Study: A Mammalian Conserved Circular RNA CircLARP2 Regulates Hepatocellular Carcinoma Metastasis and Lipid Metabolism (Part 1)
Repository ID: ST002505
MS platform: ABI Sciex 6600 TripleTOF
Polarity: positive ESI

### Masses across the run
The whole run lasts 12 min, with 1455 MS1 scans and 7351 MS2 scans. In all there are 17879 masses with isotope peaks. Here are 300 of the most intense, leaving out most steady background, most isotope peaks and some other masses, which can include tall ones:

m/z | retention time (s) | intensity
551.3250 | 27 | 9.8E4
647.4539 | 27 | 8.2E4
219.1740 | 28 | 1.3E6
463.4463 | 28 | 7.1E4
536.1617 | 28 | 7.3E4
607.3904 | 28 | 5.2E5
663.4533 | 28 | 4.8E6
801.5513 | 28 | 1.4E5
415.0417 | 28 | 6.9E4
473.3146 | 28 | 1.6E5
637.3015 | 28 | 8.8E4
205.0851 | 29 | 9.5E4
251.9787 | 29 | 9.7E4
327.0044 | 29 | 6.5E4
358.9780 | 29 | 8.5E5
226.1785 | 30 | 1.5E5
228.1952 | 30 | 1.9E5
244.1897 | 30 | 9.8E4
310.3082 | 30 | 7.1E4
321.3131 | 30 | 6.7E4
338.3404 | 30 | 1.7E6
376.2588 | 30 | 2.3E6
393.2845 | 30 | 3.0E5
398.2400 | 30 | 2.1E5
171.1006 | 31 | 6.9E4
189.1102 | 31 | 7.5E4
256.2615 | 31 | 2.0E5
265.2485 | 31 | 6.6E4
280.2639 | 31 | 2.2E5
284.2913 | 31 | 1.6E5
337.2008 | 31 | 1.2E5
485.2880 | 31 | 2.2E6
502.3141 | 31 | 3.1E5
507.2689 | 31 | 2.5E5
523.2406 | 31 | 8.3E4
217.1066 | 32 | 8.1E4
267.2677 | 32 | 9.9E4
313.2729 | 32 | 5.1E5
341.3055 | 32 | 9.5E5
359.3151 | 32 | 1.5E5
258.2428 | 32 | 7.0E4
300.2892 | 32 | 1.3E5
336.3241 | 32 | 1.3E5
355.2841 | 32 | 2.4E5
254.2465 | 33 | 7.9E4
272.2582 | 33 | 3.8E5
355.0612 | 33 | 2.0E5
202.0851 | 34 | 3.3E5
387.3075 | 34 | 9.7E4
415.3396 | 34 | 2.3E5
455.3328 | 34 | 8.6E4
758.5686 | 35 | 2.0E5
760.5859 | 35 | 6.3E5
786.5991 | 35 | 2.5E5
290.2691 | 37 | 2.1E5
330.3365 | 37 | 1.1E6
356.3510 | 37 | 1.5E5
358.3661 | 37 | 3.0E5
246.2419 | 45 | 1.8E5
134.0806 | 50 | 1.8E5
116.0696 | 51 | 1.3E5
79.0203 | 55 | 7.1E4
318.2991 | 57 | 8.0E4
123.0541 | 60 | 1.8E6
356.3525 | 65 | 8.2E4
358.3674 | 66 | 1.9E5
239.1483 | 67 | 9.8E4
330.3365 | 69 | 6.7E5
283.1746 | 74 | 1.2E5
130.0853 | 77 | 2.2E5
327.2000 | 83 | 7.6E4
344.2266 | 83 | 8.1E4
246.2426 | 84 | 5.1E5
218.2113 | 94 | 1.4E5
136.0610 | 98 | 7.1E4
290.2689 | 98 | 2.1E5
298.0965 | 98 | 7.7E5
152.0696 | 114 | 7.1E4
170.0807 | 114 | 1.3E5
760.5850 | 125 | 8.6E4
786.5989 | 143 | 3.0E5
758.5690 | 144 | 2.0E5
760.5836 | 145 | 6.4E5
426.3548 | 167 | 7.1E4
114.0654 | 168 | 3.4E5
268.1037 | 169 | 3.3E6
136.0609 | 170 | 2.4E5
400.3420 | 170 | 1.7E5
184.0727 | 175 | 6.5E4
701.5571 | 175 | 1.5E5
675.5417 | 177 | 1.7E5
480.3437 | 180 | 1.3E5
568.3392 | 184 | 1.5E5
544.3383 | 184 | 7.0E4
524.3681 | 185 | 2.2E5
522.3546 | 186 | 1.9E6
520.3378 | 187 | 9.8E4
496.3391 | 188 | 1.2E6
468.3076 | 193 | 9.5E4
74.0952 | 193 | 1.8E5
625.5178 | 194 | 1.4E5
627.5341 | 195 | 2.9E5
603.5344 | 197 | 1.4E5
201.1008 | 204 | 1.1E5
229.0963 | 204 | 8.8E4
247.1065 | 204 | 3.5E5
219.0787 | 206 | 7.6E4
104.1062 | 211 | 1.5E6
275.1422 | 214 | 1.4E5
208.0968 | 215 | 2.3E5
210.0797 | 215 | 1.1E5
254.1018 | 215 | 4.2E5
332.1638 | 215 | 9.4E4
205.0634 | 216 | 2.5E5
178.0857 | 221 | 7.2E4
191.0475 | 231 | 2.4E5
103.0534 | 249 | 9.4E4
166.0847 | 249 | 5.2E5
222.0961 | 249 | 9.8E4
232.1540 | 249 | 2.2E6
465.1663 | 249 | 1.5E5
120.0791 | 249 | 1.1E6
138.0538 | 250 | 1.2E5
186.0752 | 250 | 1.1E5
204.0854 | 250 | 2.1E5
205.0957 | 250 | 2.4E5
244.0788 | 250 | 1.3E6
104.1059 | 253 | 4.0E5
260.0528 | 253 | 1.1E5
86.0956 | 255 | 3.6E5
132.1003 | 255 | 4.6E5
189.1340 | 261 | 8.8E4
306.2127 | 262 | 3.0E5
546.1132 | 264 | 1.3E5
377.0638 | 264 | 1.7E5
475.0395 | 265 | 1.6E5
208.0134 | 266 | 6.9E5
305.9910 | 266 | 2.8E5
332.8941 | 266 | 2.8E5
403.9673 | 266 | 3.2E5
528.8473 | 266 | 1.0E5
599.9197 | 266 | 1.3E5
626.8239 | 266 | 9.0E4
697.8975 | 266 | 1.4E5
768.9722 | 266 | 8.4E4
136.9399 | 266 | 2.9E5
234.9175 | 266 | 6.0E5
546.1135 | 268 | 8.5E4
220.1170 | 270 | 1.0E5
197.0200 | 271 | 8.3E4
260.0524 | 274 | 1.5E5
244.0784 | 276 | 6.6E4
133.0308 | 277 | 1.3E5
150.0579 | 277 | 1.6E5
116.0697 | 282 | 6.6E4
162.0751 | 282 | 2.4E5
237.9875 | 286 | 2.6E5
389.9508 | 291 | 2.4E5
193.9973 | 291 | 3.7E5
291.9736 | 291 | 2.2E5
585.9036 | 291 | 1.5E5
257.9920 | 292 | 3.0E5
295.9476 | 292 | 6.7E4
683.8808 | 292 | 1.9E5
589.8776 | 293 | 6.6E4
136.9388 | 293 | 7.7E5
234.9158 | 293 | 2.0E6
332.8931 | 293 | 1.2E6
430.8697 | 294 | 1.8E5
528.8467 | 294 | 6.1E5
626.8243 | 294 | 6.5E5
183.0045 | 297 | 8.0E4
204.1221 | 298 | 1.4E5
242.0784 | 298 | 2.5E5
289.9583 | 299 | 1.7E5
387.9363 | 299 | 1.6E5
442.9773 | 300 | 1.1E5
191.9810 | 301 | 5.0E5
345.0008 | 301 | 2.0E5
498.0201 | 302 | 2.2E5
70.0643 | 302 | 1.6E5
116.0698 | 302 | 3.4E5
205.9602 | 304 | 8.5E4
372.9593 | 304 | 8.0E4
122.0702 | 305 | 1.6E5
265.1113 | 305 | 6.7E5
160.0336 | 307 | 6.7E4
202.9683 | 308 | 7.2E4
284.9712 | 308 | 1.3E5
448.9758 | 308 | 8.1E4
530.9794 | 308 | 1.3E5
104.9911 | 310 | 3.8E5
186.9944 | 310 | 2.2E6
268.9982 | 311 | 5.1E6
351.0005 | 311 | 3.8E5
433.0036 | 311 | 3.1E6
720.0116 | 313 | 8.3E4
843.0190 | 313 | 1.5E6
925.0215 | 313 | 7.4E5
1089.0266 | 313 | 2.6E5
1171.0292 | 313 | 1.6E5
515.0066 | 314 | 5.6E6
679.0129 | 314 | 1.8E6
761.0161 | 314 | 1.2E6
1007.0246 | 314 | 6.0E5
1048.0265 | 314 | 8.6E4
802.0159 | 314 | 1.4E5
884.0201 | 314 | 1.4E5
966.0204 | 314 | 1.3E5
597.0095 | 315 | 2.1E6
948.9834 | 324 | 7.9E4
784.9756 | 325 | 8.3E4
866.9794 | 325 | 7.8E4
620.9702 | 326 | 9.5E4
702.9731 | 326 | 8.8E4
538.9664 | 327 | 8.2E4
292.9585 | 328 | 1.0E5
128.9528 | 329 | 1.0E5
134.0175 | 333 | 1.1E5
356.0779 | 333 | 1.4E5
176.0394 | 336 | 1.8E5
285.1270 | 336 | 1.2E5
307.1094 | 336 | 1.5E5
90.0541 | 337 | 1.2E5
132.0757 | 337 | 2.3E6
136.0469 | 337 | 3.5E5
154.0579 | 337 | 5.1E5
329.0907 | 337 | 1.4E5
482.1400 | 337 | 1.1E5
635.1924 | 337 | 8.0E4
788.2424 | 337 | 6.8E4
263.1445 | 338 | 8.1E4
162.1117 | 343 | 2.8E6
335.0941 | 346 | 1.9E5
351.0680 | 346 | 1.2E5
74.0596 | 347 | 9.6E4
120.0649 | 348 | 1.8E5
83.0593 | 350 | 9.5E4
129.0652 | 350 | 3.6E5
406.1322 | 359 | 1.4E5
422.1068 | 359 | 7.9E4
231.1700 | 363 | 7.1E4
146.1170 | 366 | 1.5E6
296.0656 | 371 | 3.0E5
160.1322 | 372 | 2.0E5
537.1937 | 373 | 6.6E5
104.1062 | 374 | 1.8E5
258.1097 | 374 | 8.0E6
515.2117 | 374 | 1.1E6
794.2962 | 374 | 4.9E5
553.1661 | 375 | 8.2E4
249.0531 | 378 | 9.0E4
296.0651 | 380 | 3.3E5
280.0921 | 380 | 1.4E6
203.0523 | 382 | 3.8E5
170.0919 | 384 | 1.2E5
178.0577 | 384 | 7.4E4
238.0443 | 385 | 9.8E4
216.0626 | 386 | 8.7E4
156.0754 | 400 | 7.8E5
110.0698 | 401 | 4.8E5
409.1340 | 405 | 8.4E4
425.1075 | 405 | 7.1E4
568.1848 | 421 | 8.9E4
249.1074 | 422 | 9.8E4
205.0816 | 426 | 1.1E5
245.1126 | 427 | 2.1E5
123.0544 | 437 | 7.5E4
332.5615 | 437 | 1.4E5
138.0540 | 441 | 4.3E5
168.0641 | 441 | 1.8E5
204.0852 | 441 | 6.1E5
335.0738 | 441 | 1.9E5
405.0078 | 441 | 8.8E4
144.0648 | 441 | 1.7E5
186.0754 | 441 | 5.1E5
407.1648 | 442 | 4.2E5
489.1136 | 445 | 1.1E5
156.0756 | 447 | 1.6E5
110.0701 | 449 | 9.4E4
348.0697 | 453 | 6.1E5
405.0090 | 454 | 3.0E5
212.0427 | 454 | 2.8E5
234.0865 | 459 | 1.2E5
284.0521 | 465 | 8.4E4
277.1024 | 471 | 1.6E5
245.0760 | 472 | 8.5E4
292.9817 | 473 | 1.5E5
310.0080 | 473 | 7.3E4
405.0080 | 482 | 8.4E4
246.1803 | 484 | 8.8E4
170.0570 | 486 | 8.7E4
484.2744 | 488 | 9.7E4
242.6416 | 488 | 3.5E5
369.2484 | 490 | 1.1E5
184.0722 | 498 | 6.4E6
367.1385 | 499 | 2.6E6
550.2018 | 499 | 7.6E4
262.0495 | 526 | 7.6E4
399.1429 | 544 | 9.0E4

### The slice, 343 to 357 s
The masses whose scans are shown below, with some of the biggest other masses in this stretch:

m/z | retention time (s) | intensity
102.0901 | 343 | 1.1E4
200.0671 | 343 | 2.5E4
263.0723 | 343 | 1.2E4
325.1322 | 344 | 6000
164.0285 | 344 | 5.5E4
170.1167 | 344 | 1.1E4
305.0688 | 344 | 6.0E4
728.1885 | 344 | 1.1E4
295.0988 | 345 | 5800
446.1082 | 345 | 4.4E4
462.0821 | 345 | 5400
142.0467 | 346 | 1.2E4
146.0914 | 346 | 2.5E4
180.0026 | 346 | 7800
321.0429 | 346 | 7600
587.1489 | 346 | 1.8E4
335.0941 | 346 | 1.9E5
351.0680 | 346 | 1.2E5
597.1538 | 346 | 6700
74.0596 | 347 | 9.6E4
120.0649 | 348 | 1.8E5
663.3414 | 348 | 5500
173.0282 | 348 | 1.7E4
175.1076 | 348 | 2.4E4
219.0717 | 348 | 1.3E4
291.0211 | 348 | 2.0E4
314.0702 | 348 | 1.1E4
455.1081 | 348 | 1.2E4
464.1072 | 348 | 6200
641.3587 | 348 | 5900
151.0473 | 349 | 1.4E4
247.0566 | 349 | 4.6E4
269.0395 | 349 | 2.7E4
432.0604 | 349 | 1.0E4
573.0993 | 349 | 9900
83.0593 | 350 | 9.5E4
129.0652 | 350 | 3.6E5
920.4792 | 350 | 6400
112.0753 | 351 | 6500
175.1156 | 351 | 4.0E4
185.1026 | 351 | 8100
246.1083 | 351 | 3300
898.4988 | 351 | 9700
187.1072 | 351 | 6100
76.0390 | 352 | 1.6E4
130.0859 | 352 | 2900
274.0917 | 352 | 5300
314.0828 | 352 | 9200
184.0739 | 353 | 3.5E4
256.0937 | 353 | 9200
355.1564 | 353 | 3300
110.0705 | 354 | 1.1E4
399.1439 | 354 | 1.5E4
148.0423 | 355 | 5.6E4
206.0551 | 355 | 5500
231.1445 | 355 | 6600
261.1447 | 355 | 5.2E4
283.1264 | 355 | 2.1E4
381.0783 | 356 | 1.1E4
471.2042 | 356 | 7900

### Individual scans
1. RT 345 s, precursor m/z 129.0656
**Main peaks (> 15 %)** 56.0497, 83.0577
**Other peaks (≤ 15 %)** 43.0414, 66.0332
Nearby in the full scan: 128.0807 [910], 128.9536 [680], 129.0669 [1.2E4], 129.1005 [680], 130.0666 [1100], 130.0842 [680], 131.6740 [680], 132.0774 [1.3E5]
The ion is C5H9N2O2+. A better scan would help confirm this.

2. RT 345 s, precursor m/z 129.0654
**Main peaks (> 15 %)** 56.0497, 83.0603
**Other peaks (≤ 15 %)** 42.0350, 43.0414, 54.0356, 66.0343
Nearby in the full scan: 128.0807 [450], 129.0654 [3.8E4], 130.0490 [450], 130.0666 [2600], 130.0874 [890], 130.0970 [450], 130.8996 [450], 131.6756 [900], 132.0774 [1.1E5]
Tentatively 2-Amino-4-cyanobutanoic acid, N#CCCC(N)C(=O)O (C5H8N2O2, [M+H]+). Estimated probability 0.68. Likely class: Carboxylic acids and derivatives.
Fragment ions:
- 56.0497: C3H6N+ (C2H3NO2 lost)
- 66.0343: C4H4N+ (CH5NO2 lost)
- 83.0603: C4H7N2+ (CH2O2 lost)
Chance of each structure for C5H8N2O2 [M+H]+:
- 2-Amino-4-cyanobutanoic acid, N#CCCC(N)C(=O)O 68%
- 1,2,3,4-tetrahydropyridazine-3-carboxylic acid, O=C(O)C1CC=CNN1 7%
- 1,2,3,6-tetrahydropyrazine-2-carboxylic acid, O=C(O)C1CN=CCN1 7%
- not listed 18%

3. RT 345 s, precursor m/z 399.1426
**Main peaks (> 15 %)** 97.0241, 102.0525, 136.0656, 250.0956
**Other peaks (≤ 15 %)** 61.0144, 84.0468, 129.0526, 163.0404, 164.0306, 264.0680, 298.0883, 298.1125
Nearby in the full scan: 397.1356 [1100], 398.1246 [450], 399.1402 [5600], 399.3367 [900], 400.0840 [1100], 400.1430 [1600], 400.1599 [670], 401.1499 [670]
The ion is C15H23N6O5S+. Estimated probability 1.00. Likely class: 5'-deoxyribonucleosides.
Fragment ions:
- 164.0306: C3H6N3O5+
- 250.0956: C7H16N5O3S+

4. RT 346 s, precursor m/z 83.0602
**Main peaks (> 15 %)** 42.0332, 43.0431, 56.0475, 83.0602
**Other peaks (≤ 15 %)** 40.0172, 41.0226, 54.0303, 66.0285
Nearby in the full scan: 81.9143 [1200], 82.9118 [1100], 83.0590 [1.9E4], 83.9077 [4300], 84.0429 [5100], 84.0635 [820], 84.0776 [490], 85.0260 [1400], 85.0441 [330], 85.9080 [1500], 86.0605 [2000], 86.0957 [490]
Comes out with scan 2, which has this ion among its fragments, so it may be a piece broken off in the ion source. Without that clue: The ion is C4H7N2+. A better scan would help confirm this.

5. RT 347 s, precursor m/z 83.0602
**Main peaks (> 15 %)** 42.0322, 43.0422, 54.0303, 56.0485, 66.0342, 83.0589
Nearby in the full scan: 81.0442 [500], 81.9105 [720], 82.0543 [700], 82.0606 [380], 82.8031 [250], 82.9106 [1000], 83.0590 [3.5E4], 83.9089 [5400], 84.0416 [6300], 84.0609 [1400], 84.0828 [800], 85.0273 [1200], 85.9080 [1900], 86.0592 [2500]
Comes out with scan 2, whose fragments include this mass, so it may be a piece broken off in the ion source. Going by this scan only: The ion is C4H7N2+. Possibly formed in the source. Estimated probability 0.98.
Fragment ions:
- 42.0322: C2H4N+ (C2H3N lost)
- 56.0485: C3H6N+ (HCN lost)
- 66.0342: C4H4N+ (NH3 lost)
- 83.0589: C4H7N2+ precursor

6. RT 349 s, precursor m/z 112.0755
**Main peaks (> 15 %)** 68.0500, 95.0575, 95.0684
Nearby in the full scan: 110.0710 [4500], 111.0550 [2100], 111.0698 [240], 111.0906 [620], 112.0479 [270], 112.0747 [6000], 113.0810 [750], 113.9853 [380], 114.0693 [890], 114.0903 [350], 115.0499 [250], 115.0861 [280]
The ion is C6H10NO+. Some main peaks are unassigned, so the spectrum may be mixed.

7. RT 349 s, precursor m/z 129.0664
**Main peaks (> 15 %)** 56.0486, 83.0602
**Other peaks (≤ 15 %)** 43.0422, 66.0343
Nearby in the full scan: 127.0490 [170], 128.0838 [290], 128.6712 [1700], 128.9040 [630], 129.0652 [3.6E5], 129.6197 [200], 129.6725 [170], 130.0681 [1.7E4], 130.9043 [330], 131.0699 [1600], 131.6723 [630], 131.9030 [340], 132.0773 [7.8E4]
The ion is C5H9N2O2+. Estimated probability 1.00. Likely class: Carboxylic acids and derivatives.
Fragment ions:
- 56.0486: C3H6N+ (C2H3NO2 lost)
- 66.0343: C4H4N+ (CH5NO2 lost)
- 83.0602: C4H7N2+ (CH2O2 lost)

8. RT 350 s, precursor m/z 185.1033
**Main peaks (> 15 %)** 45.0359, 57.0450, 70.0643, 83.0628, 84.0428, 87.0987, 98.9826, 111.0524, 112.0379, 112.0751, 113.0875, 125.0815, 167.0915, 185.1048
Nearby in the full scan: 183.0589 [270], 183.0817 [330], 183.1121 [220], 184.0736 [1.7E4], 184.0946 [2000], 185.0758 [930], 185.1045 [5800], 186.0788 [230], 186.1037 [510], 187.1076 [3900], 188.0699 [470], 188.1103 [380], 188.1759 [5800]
Losses from the precursor: H2O to 167.0915, C2H4O2 to 125.0815. By mass alone: 70.0643 C4H8N+, 57.0450 C2H5N2+. Formula: undetermined. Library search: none.

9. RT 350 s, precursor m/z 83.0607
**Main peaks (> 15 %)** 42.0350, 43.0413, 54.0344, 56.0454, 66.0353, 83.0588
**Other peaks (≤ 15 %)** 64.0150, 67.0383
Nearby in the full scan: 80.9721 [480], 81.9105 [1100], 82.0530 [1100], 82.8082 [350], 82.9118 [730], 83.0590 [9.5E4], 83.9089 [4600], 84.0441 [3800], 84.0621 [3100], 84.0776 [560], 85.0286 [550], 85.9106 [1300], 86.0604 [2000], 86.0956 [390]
Appears at about the same time as scan 2, whose fragments include this mass, so it may be a piece broken off in the ion source. From this scan alone: The ion is C4H7N2+. Possibly formed in the source.

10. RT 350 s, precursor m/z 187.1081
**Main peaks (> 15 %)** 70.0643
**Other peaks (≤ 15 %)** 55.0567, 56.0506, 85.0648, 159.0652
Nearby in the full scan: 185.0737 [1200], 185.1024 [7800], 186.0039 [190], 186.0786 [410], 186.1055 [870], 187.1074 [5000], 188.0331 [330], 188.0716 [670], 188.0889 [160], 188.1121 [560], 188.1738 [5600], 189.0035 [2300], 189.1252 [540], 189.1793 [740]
Ion C8H15N2O3+, likely [M+H]+ of C8H14N2O3; structure open. Estimated probability 0.99.
Fragment ions:
- 70.0643: C4H8N+
Chance of each structure for C8H14N2O3 [M+H]+:
- H-pro-ala-oh, CC(NC(=O)C1CCCN1)C(=O)O 12%
- not listed 88%

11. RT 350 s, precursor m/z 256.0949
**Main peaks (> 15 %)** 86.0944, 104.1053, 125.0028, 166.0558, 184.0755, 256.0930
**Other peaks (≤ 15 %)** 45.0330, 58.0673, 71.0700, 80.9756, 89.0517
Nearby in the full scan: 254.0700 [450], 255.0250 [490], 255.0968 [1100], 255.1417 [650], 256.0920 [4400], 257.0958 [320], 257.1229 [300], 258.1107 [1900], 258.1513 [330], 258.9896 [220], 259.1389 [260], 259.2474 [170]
Ion formula probably C8H19NO6P+. A better scan would help confirm this. Some main peaks are unassigned, so the spectrum may be mixed.

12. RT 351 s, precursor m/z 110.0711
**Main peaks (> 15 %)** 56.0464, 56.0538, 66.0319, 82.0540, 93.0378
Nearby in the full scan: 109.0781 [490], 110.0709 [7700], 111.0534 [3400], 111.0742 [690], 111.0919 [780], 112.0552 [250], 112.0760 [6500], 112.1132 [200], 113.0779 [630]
The ion is C5H8N3+. A better scan would help confirm this. Some main peaks are unassigned, so the spectrum may be mixed.

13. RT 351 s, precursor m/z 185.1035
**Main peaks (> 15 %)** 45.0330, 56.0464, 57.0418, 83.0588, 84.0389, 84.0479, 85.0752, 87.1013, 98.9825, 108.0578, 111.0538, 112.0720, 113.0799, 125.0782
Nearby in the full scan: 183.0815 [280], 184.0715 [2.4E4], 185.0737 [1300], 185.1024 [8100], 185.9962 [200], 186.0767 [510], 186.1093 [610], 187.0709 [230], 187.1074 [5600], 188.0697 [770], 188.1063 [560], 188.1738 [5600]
Ion formula probably C7H13N4O2+. This spectrum alone may not be enough to confirm it. Some main peaks are unassigned, so the spectrum may be mixed.

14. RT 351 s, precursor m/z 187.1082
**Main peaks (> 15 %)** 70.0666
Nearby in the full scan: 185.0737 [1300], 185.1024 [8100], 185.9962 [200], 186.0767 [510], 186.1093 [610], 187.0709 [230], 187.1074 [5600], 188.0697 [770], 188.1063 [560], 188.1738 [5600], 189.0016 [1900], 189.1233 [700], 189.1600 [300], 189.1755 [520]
The ion is C8H15N2O3+. A better scan would help confirm this.

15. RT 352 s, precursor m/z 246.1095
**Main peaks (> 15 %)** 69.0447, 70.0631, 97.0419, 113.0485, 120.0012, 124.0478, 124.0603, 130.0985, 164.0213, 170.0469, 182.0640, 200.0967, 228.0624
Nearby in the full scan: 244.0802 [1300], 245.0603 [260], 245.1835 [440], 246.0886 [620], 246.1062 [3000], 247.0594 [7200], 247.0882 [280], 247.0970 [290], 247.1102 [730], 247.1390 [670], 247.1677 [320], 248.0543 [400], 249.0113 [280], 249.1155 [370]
Ion formula probably C12H17NNaO3+. Another ion of the same compound would help confirm this. Some main peaks are unassigned, so the spectrum may be mixed.

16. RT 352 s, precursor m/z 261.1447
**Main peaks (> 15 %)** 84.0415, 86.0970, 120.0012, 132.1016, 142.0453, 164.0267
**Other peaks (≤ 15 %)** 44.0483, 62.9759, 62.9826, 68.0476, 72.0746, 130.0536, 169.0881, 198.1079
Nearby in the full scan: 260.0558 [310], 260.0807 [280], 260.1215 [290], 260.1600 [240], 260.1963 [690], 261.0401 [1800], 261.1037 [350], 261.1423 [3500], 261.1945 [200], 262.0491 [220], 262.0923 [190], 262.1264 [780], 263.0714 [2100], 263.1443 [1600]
Ion C11H21N2O5+, likely [M+H]+ of C11H20N2O5; structure open.

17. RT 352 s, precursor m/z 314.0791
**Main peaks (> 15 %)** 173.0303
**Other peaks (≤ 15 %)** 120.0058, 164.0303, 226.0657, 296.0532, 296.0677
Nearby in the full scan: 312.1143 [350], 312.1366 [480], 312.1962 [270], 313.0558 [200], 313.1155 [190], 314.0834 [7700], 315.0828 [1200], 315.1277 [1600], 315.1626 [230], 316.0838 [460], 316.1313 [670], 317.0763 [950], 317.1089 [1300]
Ranked ion formulas (unconfirmed): C12H16N3O5S+, score 0.45. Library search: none.

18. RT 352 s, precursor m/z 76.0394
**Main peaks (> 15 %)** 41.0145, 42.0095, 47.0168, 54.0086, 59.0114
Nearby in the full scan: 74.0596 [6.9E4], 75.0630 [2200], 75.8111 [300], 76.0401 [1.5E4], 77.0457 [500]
Ion formula probably C2H6NO2+. A better scan would help confirm this. Some main peaks are unassigned, so the spectrum may be mixed.

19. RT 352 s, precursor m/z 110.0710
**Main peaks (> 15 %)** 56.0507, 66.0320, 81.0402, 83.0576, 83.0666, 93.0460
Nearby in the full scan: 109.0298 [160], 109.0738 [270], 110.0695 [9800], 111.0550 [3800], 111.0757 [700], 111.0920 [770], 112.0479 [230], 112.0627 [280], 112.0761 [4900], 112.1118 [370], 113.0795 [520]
The ion is C5H8N3+. A better scan would help confirm this. Some main peaks are unassigned, so the spectrum may be mixed.

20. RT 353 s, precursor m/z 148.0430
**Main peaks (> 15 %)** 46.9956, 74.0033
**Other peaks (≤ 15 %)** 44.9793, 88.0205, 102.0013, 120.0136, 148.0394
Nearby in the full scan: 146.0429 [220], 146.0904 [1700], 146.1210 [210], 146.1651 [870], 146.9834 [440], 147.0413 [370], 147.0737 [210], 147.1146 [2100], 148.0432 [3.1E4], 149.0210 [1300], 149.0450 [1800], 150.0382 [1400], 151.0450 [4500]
Ion C5H10NO2S+, likely [M+H]+ of C5H9NO2S; structure open.

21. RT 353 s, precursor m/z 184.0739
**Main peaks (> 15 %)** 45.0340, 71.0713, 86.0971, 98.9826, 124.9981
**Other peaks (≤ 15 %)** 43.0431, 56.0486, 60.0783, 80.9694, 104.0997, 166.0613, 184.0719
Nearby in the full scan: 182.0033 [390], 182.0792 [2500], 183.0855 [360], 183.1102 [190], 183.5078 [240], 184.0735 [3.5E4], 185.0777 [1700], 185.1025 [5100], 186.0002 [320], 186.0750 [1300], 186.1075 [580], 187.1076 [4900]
The ion is C5H15NO4P+. Estimated probability 1.00.
Fragment ions:
- 45.0340: C2H5O+
- 56.0486: C3H6N+
- 86.0971: C5H12N+ (H3PO4 lost)
- 98.9826: H4O4P+ (C5H11N lost)
- 124.9981: C2H6O4P+ (C3H9N lost)
- 166.0613: C5H13NO3P+ (H2O lost)
- 184.0719: C5H15NO4P+ precursor

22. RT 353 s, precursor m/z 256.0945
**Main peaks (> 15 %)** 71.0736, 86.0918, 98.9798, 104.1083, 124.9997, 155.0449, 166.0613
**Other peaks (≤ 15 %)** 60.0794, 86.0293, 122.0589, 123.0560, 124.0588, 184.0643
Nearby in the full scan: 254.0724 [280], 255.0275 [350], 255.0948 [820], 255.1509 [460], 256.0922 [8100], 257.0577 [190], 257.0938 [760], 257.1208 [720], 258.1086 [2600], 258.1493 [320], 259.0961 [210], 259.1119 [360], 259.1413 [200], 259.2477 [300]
Ion formula probably C8H19NO6P+. A better scan would help confirm this. Estimated probability 0.72.
Fragment ions:
- 60.0794: C3H10N+
- 122.0589: C7H8NO+
- 124.9997: C2H6O4P+
- 166.0613: C5H13NO3P+ (C3H6O3 lost)

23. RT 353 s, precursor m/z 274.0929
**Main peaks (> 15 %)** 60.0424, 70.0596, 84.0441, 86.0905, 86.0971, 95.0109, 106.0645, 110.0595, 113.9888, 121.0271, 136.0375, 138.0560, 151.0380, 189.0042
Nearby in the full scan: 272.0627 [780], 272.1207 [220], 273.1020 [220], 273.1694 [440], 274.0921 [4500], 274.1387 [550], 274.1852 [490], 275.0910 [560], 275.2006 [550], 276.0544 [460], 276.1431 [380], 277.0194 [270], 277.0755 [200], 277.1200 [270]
Ion formula probably C11H16NO7+. Estimated probability 0.66.
Fragment ions:
- 84.0441: C4H6NO+
- 86.0971: C5H12N+
- 106.0645: C7H8N+
- 110.0595: C6H8NO+
- 121.0271: C7H5O2+
- 136.0375: C7H6NO2+
- 138.0560: C7H8NO2+
- 151.0380: C8H7O3+
- 189.0042: C6H5O7+ (C5H11N lost)
Chance of each structure for C11H17NO8 [M+H-H2O]+:
- 5-N-Acetyl-2-deoxy-2,3-didehydro-neuraminic acid, CC(=O)NC1C(O)C=C(C(=O)O)OC1C(O)C(O)CO 25%
- not listed 75%

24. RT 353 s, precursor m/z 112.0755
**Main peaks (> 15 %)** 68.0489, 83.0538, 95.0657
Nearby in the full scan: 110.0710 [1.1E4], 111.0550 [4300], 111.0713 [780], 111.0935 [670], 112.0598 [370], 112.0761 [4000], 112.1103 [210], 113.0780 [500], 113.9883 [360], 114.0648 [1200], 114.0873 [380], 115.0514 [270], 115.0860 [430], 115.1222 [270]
Ion formula probably C6H10NO+. Estimated probability 0.90.
Fragment ions:
- 68.0489: C4H6N+ (C2H4O lost)

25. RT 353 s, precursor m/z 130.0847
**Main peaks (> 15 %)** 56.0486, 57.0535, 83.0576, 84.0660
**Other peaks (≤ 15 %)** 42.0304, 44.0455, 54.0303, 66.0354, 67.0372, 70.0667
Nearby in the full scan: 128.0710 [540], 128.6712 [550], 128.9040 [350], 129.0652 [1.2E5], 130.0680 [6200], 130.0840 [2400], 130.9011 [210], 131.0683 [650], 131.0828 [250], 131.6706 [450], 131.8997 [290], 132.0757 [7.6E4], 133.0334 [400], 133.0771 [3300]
Ion formula probably C6H12NO2+. Another ion of the same compound would help confirm this. Some main peaks are unassigned, so the spectrum may be mixed. The spectrum may be mixed.

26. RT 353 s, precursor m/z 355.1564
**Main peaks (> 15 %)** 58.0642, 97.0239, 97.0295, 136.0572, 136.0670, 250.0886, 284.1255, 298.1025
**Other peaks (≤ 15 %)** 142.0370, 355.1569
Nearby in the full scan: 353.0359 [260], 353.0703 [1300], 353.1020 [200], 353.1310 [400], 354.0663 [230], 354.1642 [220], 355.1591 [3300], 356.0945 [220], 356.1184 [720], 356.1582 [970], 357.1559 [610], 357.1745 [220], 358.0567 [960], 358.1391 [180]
The ion is C14H23N6O3S+. Estimated probability 1.00.
Fragment ions:
- 58.0642: C3H8N+
- 97.0295: C5H5O2+
- 355.1569: C14H23N6O3S+ precursor

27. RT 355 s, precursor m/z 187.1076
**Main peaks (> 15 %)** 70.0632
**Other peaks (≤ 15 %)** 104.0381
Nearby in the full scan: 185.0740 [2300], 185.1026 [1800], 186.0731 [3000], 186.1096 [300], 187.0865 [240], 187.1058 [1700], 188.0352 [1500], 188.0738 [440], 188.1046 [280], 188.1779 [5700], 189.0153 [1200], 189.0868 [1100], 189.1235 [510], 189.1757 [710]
The ion is C8H15N2O3+. A better scan would help confirm this.

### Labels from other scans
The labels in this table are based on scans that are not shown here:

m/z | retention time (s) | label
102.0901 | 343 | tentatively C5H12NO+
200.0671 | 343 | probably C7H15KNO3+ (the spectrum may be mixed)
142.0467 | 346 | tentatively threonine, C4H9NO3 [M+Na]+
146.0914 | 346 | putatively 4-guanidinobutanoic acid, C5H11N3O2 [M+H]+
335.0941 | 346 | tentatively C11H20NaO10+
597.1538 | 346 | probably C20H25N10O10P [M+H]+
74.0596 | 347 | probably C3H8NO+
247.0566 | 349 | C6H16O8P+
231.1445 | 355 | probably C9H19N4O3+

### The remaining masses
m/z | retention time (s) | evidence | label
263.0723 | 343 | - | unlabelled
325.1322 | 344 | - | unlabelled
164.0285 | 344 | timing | probably [M+2Na-H]+ of the molecule that gives 142.0467 (tentatively threonine)
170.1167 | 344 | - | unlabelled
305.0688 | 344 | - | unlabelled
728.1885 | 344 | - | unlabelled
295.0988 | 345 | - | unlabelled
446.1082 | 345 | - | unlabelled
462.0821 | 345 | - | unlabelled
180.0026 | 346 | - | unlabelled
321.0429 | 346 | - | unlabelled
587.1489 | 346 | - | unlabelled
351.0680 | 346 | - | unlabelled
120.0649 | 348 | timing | probably [M+H]+ of the molecule that gives 142.0467 (tentatively threonine)
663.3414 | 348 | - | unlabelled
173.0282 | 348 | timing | probably [M+2Na-H]+ of the molecule that gives 129.0652 (tentatively 2-Amino-4-cyanobutanoic acid)
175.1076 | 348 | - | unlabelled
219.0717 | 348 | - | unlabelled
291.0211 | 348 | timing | probably [M+2Na-H]+ of the molecule that gives 247.0566 (C6H15O8P)
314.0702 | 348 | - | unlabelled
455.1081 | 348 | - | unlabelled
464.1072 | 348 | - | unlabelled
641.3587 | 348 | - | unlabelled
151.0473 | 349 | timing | probably [M+Na]+ of the molecule that gives 129.0652 (tentatively 2-Amino-4-cyanobutanoic acid)
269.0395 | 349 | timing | probably [M+Na]+ of the molecule that gives 247.0566 (C6H15O8P)
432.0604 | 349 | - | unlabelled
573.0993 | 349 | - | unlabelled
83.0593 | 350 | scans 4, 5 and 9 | probably C4H7N2+
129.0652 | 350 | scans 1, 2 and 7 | tentatively 2-Amino-4-cyanobutanoic acid, C5H8N2O2 [M+H]+
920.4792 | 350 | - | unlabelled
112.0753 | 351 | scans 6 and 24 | probably C6H10NO+ (the spectrum may be mixed)
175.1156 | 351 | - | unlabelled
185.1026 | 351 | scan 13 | tentatively C7H13N4O2+ (the spectrum may be mixed)
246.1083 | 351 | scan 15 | tentatively C12H17NNaO3+ (the spectrum may be mixed)
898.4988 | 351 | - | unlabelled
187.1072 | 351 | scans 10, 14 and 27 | probably C8H14N2O3 [M+H]+
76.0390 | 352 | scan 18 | tentatively C2H6NO2+ (the spectrum may be mixed)
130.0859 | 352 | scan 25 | tentatively C6H12NO2+ (the spectrum may be mixed)
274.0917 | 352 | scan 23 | tentatively C11H16NO7+
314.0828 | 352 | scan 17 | unlabelled
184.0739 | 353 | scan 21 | C5H15NO4P+
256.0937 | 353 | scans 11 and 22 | tentatively C8H19NO6P+ (the spectrum may be mixed)
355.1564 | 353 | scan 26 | C14H23N6O3S+
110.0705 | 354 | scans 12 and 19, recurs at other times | probably C5H8N3+ (the spectrum may be mixed) (perhaps background, or a peak's tail)
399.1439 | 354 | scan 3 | C15H23N6O5S+
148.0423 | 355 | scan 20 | probably C5H9NO2S [M+H]+
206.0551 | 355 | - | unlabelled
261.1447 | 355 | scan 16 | probably C11H20N2O5 [M+H]+
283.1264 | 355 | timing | probably [M+Na]+ of the molecule that gives 261.1447 (C11H20N2O5)
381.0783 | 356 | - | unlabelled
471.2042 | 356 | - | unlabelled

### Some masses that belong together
- At 346 s, 3 masses probably come from one molecule, tentatively threonine (C4H9NO3): 142.0467 [M+Na]+, 120.0649 [M+H]+ and 164.0285 [M+2Na-H]+.
- At 349 s, 3 masses probably come from one molecule, C6H15O8P: 247.0566 [M+H]+, 269.0395 [M+Na]+ and 291.0211 [M+2Na-H]+.
- At 350 s, 3 masses probably come from one molecule, tentatively 2-Amino-4-cyanobutanoic acid (C5H8N2O2): 129.0652 [M+H]+, 151.0473 [M+Na]+ and 173.0282 [M+2Na-H]+.
- At 355 s, 2 masses probably come from one molecule, C11H20N2O5: 261.1447 [M+H]+ and 283.1264 [M+Na]+.